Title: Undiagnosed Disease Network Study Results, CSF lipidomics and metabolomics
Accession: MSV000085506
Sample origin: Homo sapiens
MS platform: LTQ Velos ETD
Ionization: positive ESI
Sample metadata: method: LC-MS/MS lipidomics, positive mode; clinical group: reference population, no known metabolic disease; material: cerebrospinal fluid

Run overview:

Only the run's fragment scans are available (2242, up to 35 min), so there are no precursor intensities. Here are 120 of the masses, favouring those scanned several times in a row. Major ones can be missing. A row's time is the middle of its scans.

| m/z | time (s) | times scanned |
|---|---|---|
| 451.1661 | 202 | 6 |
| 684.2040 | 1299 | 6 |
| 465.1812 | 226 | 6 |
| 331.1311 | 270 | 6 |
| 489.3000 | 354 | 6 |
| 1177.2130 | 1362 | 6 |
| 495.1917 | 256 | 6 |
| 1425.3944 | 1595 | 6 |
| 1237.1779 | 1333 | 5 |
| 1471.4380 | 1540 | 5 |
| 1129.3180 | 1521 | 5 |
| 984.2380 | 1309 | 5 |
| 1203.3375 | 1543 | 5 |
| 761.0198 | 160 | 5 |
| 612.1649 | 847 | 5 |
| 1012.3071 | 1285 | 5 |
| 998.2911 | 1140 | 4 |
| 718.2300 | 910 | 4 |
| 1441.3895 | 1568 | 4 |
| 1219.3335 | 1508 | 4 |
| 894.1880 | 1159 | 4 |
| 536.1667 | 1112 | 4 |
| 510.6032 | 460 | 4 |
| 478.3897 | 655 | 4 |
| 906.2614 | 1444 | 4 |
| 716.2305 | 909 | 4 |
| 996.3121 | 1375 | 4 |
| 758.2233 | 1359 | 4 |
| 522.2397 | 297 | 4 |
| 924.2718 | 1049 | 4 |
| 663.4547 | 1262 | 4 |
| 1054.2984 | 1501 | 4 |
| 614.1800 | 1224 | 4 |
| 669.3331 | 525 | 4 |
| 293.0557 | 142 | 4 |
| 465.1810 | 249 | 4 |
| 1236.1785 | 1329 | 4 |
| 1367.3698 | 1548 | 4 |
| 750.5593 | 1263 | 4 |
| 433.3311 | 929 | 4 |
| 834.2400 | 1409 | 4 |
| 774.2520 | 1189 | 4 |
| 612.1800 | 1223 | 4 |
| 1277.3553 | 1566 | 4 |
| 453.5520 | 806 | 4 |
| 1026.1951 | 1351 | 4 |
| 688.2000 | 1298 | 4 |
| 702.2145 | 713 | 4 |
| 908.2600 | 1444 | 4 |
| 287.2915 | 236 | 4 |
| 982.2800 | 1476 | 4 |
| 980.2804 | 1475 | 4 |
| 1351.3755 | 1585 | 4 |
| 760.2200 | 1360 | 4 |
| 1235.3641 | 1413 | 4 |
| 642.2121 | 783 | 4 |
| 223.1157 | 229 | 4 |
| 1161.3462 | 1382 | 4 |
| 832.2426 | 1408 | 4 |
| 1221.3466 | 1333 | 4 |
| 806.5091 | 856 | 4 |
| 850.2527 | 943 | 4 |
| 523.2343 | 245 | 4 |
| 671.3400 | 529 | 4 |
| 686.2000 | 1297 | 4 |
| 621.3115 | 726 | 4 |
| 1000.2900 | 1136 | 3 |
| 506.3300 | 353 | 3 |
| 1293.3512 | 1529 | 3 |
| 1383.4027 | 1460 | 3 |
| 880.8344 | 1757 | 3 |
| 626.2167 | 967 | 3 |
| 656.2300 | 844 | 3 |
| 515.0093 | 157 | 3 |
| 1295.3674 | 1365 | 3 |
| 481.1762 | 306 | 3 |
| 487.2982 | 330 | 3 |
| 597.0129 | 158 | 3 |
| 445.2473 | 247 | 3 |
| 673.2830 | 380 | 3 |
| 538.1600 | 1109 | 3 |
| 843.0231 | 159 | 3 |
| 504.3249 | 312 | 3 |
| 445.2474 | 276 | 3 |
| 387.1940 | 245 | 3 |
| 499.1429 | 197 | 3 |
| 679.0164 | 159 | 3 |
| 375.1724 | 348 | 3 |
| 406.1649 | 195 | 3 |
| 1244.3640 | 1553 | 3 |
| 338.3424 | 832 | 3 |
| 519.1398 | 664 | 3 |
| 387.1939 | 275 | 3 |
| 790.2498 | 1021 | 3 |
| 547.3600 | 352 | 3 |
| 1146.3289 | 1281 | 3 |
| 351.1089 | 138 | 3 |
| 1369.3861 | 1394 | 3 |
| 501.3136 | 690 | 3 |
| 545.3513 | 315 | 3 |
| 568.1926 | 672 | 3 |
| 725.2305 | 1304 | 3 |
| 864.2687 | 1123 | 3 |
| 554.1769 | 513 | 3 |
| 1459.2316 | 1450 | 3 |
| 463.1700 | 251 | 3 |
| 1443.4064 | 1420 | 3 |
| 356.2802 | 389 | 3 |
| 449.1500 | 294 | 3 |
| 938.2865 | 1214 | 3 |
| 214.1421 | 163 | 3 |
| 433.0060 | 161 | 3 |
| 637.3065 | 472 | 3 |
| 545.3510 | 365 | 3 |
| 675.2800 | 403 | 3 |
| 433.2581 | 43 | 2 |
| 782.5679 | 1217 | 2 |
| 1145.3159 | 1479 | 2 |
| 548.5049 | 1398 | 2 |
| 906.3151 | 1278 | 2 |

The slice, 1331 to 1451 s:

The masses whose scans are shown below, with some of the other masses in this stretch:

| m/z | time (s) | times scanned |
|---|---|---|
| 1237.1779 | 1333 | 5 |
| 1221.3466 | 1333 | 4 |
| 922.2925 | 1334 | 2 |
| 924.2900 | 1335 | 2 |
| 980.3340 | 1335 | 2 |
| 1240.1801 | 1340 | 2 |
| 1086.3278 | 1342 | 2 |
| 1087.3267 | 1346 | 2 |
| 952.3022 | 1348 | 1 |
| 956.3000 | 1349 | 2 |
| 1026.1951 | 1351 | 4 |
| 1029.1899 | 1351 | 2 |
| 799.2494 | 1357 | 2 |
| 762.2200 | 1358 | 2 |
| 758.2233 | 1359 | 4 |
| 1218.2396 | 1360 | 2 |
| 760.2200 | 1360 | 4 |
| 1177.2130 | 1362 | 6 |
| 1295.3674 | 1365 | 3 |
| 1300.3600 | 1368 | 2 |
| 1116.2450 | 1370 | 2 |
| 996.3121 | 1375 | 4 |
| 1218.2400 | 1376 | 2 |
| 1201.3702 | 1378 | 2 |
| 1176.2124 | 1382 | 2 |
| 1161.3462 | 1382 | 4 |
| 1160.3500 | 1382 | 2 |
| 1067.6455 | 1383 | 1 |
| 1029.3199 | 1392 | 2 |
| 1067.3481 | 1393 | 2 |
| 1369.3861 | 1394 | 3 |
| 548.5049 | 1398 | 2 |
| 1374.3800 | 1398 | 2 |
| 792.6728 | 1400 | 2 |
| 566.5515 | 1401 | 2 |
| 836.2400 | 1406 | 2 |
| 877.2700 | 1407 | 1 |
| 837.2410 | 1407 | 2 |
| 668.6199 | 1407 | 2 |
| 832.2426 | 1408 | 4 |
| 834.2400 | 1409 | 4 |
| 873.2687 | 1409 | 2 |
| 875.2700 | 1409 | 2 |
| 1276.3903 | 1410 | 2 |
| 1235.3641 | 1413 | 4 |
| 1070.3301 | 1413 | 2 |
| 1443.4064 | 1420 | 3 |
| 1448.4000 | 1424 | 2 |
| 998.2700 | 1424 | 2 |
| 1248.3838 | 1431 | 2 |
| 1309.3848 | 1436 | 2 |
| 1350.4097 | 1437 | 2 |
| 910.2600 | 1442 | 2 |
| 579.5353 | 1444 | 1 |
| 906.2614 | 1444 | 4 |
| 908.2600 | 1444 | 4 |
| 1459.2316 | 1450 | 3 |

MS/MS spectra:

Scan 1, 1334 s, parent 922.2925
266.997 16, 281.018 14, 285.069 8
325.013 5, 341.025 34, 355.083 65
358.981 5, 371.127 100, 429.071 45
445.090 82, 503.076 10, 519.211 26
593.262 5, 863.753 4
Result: Likely siloxane background ion. This scan alone may not settle the call. Confidence 0.93.

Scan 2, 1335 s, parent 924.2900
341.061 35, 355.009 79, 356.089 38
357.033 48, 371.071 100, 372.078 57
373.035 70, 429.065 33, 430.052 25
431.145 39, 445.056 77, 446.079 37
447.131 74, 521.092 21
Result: Likely siloxane background ion. This scan alone may not settle the call. Confidence 0.93.

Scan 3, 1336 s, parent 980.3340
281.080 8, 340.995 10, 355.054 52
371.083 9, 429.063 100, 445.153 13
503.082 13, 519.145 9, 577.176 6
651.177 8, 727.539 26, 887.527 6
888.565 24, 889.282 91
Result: Likely siloxane background ion. This scan alone may not settle the call. Confidence 0.93.

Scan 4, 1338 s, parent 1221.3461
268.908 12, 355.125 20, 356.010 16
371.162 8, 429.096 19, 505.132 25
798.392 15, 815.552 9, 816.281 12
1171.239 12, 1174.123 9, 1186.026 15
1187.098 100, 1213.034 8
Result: Ion formula probably C62H61O26+. Some main peaks are unassigned, so the spectrum may be mixed.

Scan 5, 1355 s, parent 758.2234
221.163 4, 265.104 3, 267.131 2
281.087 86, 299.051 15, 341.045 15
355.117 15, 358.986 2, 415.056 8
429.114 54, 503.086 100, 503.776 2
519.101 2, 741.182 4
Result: Likely siloxane background ion. This scan alone may not settle the call. Confidence 0.93.

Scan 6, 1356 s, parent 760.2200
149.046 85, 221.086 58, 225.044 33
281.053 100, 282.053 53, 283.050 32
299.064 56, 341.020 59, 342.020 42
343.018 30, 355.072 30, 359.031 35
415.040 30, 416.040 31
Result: By mass alone: 149.046 C6H5N4O+. No formula scored well. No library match.

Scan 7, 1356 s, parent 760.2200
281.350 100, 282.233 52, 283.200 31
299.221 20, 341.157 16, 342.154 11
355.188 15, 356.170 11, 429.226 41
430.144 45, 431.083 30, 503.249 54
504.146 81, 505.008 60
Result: Likely siloxane background ion. This scan alone may not settle the call. Confidence 0.93.

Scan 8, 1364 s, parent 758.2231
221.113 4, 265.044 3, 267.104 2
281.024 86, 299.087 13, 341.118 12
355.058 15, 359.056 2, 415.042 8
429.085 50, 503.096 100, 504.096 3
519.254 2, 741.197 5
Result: Likely siloxane background ion. This scan alone may not settle the call. Confidence 0.93.

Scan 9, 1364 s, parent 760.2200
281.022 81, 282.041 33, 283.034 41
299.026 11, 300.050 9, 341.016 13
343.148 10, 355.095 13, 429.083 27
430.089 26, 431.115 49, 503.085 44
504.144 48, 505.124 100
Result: Likely siloxane background ion. This scan alone may not settle the call. Confidence 0.93.

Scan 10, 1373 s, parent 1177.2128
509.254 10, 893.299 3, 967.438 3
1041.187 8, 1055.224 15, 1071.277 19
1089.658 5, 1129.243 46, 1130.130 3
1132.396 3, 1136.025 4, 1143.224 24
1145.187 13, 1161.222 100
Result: Neutral losses: CH4O to 1145.187, H2S to 1143.224. No formula scored well. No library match.

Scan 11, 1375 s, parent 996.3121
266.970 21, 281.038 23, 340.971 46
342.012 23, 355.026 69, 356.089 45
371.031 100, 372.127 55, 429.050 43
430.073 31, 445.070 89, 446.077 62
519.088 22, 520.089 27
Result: Likely siloxane background ion. This scan alone may not settle the call. Confidence 0.93.

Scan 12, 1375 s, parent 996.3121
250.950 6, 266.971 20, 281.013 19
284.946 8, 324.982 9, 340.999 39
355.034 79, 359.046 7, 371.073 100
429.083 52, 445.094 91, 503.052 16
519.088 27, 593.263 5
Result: Likely siloxane background ion. This scan alone may not settle the call. Confidence 0.93.

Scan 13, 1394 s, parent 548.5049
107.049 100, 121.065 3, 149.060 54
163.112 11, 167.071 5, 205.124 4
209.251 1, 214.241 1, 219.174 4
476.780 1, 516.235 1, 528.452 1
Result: Likely Irganox 1076, CCCCCCCCCCCCCCCCCCOC(=O)CCc1cc(C(C)(C)C)c(O)c(C(C)(C)C)c1 or a close isomer (C35H62O3, [M+NH4]+). Confidence 0.81. Likely class: Fatty Acyls.
Peak assignments:
107.049 C7H7O+
149.060 C9H9O2+
163.112 C11H15O+
167.071 C9H11O3+

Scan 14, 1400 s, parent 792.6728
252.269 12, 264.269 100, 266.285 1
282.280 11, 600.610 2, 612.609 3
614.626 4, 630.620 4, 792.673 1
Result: Likely the lipid HexCer 42:2;O2 (C48H91NO8, [M+H-H2O]+). Confidence 0.73.
Peak assignments:
252.269 C17H34N+
264.269 C18H34N+
282.280 C18H36NO+
614.626 C42H80NO+ (C6H10O6 lost)
792.673 C48H90NO7+ precursor

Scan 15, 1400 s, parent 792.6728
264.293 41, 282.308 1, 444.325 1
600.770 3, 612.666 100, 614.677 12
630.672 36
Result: Ion formula C48H90NO7+; adduct and structure open. This scan alone may not settle the call.

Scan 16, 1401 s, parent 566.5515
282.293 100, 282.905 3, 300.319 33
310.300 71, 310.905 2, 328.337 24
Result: Ion formula probably C36H72NO3+. Some main peaks are unassigned, so the spectrum may be mixed.

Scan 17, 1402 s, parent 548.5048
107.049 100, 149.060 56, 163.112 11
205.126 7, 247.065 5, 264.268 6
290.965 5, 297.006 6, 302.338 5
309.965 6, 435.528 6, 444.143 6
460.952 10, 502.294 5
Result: Likely Irganox 1076, CCCCCCCCCCCCCCCCCCOC(=O)CCc1cc(C(C)(C)C)c(O)c(C(C)(C)C)c1 or a close isomer (C35H62O3, [M+NH4]+). Confidence 0.78. Likely class: Fatty Acyls. This scan alone may not settle the call.
Peak assignments:
107.049 C7H7O+
149.060 C9H9O2+
163.112 C11H15O+

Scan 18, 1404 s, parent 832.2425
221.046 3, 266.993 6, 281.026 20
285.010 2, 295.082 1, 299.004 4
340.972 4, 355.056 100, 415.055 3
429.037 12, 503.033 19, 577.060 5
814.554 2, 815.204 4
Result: Likely siloxane background ion. This scan alone may not settle the call. Confidence 0.93.

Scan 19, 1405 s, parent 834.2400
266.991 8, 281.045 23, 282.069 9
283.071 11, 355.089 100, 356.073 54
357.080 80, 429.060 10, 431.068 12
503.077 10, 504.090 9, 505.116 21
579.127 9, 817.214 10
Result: Likely siloxane background ion. This scan alone may not settle the call. Confidence 0.93.

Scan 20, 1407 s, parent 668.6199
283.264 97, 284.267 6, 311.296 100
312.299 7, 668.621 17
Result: Ion formula probably C41H82NO5+.
Peak assignments:
283.264 C18H35O2+
311.296 C20H39O2+
668.621 C41H82NO5+ precursor

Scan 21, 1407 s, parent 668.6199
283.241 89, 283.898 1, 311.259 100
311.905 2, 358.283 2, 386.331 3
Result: Likely formula C41H78O5 ([M+NH4]+, ion C41H82NO5+). Confidence 0.82. Likely class: Glycerolipids.
Peak assignments:
283.241 C21H31+
311.259 C19H35O3+

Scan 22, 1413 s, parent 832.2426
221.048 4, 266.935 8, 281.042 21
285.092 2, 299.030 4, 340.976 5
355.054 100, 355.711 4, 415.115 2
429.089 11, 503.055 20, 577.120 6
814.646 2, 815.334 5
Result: Likely siloxane background ion. This scan alone may not settle the call. Confidence 0.93.

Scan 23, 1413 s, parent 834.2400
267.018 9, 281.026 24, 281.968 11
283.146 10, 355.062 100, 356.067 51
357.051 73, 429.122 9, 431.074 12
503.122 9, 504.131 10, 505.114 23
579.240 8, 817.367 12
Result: Likely siloxane background ion. This scan alone may not settle the call. Confidence 0.93.

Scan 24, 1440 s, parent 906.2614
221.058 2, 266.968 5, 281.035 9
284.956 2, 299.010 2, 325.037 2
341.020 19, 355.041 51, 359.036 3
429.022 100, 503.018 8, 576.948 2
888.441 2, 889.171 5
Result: Likely siloxane background ion. This scan alone may not settle the call. Confidence 0.93.

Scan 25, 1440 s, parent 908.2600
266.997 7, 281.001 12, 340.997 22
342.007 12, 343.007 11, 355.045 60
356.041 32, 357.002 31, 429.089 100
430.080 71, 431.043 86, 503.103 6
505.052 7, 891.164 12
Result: Likely siloxane background ion. This scan alone may not settle the call. Confidence 0.93.

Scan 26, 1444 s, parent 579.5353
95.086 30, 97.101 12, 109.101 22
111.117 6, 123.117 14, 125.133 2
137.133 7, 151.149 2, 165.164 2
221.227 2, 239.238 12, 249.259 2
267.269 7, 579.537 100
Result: Ion formula C37H71O4+; adduct and structure open. Confidence 1.00. Likely class: Glycerolipids.
Peak assignments:
95.086 C7H11+
97.101 C7H13+
109.101 C8H13+
111.117 C8H15+
123.117 C9H15+
125.133 C9H17+
137.133 C10H17+
151.149 C11H19+
165.164 C12H21+
221.227 C16H29+
239.238 C16H31O+
249.259 C18H33+
267.269 C18H35O+
579.537 C37H71O4+ precursor

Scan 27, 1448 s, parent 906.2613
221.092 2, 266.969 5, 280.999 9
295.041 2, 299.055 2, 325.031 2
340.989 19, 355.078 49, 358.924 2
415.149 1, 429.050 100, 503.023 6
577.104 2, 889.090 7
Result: Likely siloxane background ion. This scan alone may not settle the call. Confidence 0.93.

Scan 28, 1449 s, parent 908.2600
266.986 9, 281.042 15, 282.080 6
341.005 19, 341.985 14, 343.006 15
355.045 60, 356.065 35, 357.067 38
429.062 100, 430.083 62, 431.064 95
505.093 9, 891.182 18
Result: Likely siloxane background ion. This scan alone may not settle the call. Confidence 0.93.

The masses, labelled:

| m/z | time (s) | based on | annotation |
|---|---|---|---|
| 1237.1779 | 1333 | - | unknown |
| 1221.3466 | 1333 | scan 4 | tentatively C62H61O26+ (the spectrum may be mixed) |
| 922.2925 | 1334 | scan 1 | probably a siloxane background ion |
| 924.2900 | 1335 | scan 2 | probably a siloxane background ion |
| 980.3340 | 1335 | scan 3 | probably a siloxane background ion |
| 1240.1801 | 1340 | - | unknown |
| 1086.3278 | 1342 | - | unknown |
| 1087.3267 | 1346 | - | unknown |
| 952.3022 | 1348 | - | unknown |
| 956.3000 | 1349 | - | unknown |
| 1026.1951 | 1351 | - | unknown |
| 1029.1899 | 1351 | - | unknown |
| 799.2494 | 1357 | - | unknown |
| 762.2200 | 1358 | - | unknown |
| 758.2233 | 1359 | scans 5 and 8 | probably a siloxane background ion |
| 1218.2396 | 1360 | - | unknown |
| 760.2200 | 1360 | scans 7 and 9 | probably a siloxane background ion |
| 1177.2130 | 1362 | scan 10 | unknown |
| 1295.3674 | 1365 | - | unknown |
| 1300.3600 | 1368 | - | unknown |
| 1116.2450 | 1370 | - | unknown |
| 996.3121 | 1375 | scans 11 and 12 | probably a siloxane background ion |
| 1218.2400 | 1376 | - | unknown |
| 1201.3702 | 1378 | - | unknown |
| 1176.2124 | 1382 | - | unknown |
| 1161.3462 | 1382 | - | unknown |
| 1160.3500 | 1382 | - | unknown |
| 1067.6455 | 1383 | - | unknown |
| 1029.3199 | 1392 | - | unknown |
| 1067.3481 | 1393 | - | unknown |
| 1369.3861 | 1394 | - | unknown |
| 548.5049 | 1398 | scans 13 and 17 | likely Irganox 1076 or an isomer, C35H62O3 [M+NH4]+, usually a lab contaminant |
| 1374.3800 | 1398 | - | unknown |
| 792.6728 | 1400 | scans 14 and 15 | likely HexCer 42:2;O2, C48H91NO8 [M+H-H2O]+ |
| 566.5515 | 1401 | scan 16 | tentatively C36H72NO3+ (the spectrum may be mixed) |
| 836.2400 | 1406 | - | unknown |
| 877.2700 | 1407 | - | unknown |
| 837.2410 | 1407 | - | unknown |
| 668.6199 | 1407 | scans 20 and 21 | probably C41H78O5 [M+NH4]+ |
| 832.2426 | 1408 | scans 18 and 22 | probably a siloxane background ion |
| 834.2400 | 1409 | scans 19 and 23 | probably a siloxane background ion |
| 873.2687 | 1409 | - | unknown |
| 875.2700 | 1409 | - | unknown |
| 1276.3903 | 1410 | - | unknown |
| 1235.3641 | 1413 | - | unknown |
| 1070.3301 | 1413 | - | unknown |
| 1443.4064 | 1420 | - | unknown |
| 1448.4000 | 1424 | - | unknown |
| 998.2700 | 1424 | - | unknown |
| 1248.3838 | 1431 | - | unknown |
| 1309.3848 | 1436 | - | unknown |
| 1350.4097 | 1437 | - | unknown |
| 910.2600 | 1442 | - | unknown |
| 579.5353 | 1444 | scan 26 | C37H71O4+ |
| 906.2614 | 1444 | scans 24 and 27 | probably a siloxane background ion |
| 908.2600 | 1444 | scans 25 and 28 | probably a siloxane background ion |
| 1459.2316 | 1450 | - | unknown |